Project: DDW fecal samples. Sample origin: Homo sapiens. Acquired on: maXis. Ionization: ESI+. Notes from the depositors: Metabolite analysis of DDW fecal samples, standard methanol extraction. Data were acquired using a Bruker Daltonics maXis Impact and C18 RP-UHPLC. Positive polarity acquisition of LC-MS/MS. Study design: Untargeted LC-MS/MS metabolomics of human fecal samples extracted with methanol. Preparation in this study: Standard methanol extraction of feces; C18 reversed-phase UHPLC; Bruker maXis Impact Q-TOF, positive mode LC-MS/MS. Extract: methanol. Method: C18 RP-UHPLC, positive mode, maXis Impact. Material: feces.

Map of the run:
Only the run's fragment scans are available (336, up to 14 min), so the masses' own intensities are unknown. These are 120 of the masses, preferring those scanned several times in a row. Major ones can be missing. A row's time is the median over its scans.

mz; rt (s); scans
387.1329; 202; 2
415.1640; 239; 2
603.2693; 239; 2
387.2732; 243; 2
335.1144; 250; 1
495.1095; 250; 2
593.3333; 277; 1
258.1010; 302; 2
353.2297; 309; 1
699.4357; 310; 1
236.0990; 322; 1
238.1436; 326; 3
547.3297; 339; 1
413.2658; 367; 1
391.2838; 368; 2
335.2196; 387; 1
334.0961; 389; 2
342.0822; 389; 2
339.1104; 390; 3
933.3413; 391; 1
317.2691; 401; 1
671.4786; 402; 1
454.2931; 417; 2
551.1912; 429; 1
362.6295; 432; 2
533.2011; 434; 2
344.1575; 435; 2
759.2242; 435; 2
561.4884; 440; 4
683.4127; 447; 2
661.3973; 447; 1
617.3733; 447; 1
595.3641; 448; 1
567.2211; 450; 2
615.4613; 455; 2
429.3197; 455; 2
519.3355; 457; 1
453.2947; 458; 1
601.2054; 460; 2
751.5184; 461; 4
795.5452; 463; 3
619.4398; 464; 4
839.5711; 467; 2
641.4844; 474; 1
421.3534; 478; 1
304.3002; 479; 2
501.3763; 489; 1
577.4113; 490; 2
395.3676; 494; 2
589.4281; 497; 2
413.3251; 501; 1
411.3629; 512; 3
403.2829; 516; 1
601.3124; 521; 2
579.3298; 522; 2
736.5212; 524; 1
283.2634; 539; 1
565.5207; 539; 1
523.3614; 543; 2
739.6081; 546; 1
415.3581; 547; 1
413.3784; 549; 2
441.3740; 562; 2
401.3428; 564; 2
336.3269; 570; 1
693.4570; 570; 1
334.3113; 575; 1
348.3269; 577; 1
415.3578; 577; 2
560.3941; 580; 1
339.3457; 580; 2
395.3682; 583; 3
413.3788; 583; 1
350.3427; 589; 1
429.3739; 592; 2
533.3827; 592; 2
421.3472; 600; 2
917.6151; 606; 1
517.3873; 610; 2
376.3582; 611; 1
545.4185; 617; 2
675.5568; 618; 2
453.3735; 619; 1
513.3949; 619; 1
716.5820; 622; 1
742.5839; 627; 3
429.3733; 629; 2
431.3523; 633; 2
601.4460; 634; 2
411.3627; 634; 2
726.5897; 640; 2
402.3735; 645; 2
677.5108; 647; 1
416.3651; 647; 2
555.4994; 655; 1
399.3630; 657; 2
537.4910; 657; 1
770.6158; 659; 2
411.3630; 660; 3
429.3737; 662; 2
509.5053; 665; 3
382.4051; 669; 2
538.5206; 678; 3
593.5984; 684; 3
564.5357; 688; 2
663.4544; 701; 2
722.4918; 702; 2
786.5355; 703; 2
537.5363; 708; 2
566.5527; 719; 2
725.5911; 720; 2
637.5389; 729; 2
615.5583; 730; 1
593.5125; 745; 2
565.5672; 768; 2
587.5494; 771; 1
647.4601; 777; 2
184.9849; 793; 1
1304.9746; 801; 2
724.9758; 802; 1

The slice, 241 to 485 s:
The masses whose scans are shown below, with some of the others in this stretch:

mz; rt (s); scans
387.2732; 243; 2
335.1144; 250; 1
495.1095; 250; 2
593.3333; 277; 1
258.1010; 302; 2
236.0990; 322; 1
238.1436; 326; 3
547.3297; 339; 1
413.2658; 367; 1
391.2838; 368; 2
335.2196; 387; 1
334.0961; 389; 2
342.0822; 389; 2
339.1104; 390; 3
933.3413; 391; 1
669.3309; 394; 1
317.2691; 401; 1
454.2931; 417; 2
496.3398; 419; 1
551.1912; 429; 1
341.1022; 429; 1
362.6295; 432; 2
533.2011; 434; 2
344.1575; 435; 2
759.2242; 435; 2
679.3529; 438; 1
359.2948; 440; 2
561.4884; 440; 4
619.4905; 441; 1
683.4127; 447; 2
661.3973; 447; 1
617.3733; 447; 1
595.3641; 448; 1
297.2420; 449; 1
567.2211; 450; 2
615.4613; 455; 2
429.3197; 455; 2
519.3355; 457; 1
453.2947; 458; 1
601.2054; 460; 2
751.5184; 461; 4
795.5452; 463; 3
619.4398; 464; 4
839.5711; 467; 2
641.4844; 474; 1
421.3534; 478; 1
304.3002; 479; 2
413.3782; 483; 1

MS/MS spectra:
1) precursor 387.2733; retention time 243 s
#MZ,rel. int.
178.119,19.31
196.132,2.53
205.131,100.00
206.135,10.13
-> Composition C20H36N4NaO2+; not identified further.
Peak formulas, by exact mass: 178.119: C9H17NNaO+; 205.131: C10H18N2NaO+

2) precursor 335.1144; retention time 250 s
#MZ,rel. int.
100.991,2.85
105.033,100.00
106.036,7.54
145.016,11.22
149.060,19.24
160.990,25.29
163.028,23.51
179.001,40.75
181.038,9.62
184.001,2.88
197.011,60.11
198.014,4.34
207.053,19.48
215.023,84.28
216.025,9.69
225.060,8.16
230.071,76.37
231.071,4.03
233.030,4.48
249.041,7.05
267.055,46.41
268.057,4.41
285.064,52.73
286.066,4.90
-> Reads as metal adduct ion.

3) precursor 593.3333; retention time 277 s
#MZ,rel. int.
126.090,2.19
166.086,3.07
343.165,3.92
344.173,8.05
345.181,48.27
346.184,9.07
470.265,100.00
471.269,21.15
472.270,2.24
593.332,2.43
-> Likely formula C33H44N4O6 ([M+H]+, ion C33H45N4O6+). Class: Tetrapyrroles and derivatives.
Peak formulas, by exact mass: 344.173: C22H22N3O+; 345.181: C19H25N2O4+; 593.332: precursor
Ranked candidates for C33H44N4O6 [M+H]+: 49% Urobilinogen, CCC1=C(C)C(Cc2[nH]c(Cc3[nH]c(CC4NC(=O)C(C)=C4CC)c(C)c3CCC(=O)O)c(CCC(=O)O)c2C)NC1=O; 3% CCC1=C(C)C(Cc2[nH]c(Cc3[nH]c(CC4NC(=O)C(CC)=C4C)c(C)c3CCC(=O)O)c(CCC(=O)O)c2C)NC1=O; 3% CCC=C(C)C(Cc1[nH]c(C=C2N=C(CC3NC(=O)C(C)=C3CC)C(C)=C2CCC(=O)O)c(CCC(=O)O)c1C)NC=O; 45% not listed

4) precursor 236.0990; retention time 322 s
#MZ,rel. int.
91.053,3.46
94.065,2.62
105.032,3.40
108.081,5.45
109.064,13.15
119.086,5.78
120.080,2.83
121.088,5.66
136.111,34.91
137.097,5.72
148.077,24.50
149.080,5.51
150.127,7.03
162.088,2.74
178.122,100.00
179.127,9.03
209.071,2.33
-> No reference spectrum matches. No formula scored well. Small ions: 108.081 C7H10N+.

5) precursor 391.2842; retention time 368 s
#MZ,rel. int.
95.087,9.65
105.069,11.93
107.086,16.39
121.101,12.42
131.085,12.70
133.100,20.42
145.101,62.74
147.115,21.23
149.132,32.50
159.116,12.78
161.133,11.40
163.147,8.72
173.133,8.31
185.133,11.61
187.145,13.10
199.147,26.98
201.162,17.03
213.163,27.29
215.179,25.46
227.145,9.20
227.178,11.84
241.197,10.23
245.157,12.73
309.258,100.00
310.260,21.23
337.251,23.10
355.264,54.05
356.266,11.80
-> [M+H]+ of 12-Ketolithocholic acid (C24H38O4); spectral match. C1CC(C(C)CCC(=O)O)C2(C)C(=O)CC3C(CCC4CC(O)CCC43C)C12 Isomers are not excluded. Compound class: Lipids and lipid-like molecules / Steroids and steroid derivatives.
Peak formulas, by exact mass: 107.086: C8H11+; 121.101: C9H13+; 131.085: C10H11+; 133.100: C10H13+; 145.101: C11H13+; 149.132: C11H17+; 159.116: C12H15+; 161.133: C12H17+; 163.147: C12H19+; 185.133: C14H17+; 199.147: C15H19+; 201.162: C15H21+; 213.163: C16H21+; 215.179: C16H23+; 227.178: C17H23+; 309.258: C23H33+; 337.251: C24H33O+; 355.264: C24H35O2+

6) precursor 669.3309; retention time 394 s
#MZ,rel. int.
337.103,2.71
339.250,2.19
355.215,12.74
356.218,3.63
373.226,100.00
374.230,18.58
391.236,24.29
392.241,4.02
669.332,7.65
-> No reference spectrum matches. Candidate ion formulas, none certain: C41H46N2NaO5+ 0.37.

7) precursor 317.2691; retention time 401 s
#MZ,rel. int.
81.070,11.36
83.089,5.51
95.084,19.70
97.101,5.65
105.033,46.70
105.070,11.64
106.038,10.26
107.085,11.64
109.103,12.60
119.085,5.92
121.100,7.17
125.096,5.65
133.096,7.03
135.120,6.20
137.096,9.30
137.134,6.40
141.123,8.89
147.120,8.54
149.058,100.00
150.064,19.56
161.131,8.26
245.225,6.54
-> Best ion formula, uncertain: C18H37O4+. The call may need more than this one scan. Much of the strong signal is not assigned to this ion.

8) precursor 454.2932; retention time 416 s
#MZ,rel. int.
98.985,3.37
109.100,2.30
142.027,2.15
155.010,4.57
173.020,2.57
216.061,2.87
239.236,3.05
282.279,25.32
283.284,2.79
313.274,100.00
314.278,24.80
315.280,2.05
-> LPE 16:0, C21H44NO7P, [M+H]+; lysophosphatidylethanolamine by its class-specific fragments. Branching and the place of the chain on the backbone are not determined.
Peak formulas, by exact mass: 155.010: C3H8O5P+; 282.279: C18H36NO+; 313.274: C19H37O3+

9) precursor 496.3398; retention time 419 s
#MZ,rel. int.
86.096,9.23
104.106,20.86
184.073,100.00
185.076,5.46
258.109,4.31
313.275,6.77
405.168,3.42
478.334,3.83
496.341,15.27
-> Fragments are those of a lysophosphatidylcholine. Mass fits LPC 16:0, C24H50NO7P, as [M+H]+. Branching and the place of the chain on the backbone are not determined.
Peak formulas, by exact mass: 86.096: C5H12N+; 104.106: C5H14NO+; 184.073: C5H15NO4P+; 258.109: C8H21NO6P+; 496.341: precursor

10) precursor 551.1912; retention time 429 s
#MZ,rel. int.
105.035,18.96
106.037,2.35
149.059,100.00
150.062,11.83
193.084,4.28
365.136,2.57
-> Best ion formula, uncertain: C30H31O10+. A better scan would help confirm this.
Peak formulas, by exact mass: 149.059: C9H9O2+

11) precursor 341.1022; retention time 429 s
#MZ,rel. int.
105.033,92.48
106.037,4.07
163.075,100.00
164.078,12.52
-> Composition C19H17O6+; not identified further.
Peak formulas, by exact mass: 105.033: C7H5O+; 163.075: C10H11O2+

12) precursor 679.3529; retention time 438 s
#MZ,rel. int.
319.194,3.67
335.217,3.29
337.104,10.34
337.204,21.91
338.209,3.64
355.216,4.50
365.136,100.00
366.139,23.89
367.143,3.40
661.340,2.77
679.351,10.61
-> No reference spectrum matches. Candidate ion formulas, none certain: C36H55O10S+ 0.11.

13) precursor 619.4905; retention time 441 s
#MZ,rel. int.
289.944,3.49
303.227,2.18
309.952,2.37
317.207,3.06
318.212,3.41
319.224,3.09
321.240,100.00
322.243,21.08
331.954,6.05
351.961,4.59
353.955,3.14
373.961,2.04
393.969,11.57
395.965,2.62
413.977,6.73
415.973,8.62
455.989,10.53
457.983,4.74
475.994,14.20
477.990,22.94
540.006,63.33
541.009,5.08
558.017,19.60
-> Composition C36H68NaO6+; not identified further. Much of the strong signal is not assigned to this ion.

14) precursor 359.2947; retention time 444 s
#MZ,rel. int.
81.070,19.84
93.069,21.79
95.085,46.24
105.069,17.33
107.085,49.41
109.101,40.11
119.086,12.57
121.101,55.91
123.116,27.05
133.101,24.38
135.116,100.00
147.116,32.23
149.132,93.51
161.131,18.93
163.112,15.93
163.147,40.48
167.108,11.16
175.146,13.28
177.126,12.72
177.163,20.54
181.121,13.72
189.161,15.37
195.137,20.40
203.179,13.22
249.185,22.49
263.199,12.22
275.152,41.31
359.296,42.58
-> Level 2: Lithocholic acid | C24H40O3 | [M+H-H2O]+ | CC(CCC(=O)O)C1CCC2C3CCC4CC(O)CCC4(C)C3CCC12C. Class: Steroids and steroid derivatives.
Peak formulas, by exact mass: 81.070: C6H9+; 93.069: C7H9+; 95.085: C7H11+; 105.069: C8H9+; 107.085: C8H11+; 109.101: C8H13+; 119.086: C9H11+; 121.101: C9H13+; 123.116: C9H15+; 133.101: C10H13+; 135.116: C10H15+; 147.116: C11H15+; 149.132: C11H17+; 161.131: C12H17+; 163.112: C11H15O+; 163.147: C12H19+; 177.126: C12H17O+; 177.163: C13H21+; 181.121: C11H17O2+; 195.137: C12H19O2+; 203.179: C15H23+; 249.185: C16H25O2+; 263.199: C17H27O2+; 359.296: precursor

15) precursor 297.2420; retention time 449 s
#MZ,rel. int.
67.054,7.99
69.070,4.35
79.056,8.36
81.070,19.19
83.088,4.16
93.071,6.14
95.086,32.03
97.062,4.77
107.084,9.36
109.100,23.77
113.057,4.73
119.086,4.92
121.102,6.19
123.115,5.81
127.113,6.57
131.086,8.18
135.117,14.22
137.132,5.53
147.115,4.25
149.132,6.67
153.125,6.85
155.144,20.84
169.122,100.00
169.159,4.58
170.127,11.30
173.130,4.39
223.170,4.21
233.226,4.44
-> Composition C18H33O3+; not identified further.
Peak formulas, by exact mass: 67.054: C5H7+; 69.070: C5H9+; 81.070: C6H9+; 93.071: C7H9+; 95.086: C7H11+; 107.084: C8H11+; 109.100: C8H13+; 119.086: C9H11+; 121.102: C9H13+; 127.113: C8H15O+; 131.086: C10H11+; 135.117: C10H15+; 137.132: C10H17+; 149.132: C11H17+; 155.144: C10H19O+; 169.122: C10H17O2+; 169.159: C11H21O+; 223.170: C14H23O2+; 233.226: C17H29+

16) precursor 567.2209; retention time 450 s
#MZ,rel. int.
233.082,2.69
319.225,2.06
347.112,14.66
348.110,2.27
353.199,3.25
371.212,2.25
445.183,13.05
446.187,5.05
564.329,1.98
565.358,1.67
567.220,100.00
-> Likely formula C29H36O10 ([M+Na]+, ion C29H36NaO10+).
Peak formulas, by exact mass: 233.082: C13H13O4+; 347.112: C18H19O7+; 567.220: precursor

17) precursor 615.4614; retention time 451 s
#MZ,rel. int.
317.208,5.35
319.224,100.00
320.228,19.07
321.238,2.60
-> Composition C36H64NaO6+; not identified further. Class: Fatty Acyls.
Peak formulas, by exact mass: 317.208: C18H30NaO3+

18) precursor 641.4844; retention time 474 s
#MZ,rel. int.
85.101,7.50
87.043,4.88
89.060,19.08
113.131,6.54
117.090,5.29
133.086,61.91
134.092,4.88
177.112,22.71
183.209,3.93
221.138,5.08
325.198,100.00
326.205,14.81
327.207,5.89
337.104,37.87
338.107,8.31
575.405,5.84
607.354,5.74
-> Composition C33H69O11+; not identified further.

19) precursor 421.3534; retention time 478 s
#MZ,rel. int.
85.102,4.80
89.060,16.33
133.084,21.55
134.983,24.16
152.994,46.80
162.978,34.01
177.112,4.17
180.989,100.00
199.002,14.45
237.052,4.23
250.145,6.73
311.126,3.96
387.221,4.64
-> Best ion formula, uncertain: C23H49O6+. Much of the strong signal is not assigned to this ion.

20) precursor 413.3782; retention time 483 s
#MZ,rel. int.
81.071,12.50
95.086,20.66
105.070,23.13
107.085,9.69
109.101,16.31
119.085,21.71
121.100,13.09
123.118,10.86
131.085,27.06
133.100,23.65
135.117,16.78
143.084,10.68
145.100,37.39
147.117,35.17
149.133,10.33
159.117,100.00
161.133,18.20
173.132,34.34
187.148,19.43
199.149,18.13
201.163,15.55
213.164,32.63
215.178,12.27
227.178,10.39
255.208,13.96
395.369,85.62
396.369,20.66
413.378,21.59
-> Composition C29H49O+; not identified further. Class: Steroids and steroid derivatives.
Peak formulas, by exact mass: 81.071: C6H9+; 95.086: C7H11+; 105.070: C8H9+; 107.085: C8H11+; 109.101: C8H13+; 119.085: C9H11+; 121.100: C9H13+; 123.118: C9H15+; 131.085: C10H11+; 133.100: C10H13+; 135.117: C10H15+; 143.084: C11H11+; 145.100: C11H13+; 147.117: C11H15+; 149.133: C11H17+; 159.117: C12H15+; 161.133: C12H17+; 173.132: C13H17+; 187.148: C14H19+; 199.149: C15H19+; 201.163: C15H21+; 213.164: C16H21+; 215.178: C16H23+; 227.178: C17H23+; 395.369: C29H47+; 413.378: precursor

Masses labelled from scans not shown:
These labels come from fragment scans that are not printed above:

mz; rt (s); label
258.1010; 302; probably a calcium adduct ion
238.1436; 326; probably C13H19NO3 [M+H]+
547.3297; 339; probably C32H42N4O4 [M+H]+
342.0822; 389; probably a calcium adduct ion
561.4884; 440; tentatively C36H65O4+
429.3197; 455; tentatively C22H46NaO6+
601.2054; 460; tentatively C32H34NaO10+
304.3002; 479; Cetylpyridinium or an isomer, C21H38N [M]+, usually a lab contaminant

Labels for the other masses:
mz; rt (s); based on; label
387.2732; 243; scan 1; C20H36N4NaO2+
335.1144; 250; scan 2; probably a metal adduct ion
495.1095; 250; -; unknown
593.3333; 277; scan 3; probably C33H44N4O6 [M+H]+
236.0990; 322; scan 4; unknown
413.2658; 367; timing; probably [M+Na]+ of the molecule that gives 391.2838 (putatively 12-Ketolithocholic acid)
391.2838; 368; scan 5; putatively 12-Ketolithocholic acid, C24H38O4 [M+H]+
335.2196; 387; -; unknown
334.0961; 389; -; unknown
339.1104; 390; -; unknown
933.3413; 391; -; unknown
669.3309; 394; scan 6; unknown
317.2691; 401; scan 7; tentatively C18H37O4+ (the spectrum may be mixed)
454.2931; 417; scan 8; LPE 16:0, C21H44NO7P [M+H]+
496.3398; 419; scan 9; LPC 16:0, C24H50NO7P [M+H]+
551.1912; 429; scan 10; tentatively C30H31O10+
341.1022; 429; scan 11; C19H17O6+
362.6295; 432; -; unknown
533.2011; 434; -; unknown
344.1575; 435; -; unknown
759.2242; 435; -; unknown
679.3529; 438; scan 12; unknown
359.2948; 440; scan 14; putatively Lithocholic acid, C24H40O3 [M+H-H2O]+
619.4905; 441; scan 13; probably C36H68NaO6+ (the spectrum may be mixed)
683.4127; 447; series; probably an ethoxylated polymer, one of a series with steps of C2H4O
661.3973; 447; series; probably an ethoxylated polymer, one of a series with steps of C2H4O
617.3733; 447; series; probably an ethoxylated polymer, one of a series with steps of C2H4O
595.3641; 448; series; probably an ethoxylated polymer, one of a series with steps of C2H4O
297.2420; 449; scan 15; C18H33O3+
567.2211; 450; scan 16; probably C29H36O10 [M+Na]+
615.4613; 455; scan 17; C36H64NaO6+
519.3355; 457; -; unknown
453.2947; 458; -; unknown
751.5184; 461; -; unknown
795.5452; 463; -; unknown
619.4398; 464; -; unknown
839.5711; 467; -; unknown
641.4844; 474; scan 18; probably C33H69O11+
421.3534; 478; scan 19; tentatively C23H49O6+ (the spectrum may be mixed)
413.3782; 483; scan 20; C29H49O+

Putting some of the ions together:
- At 368 s, 2 masses probably come from one molecule, putatively 12-Ketolithocholic acid (C24H38O4): 391.2838 [M+H]+ and 413.2658 [M+Na]+.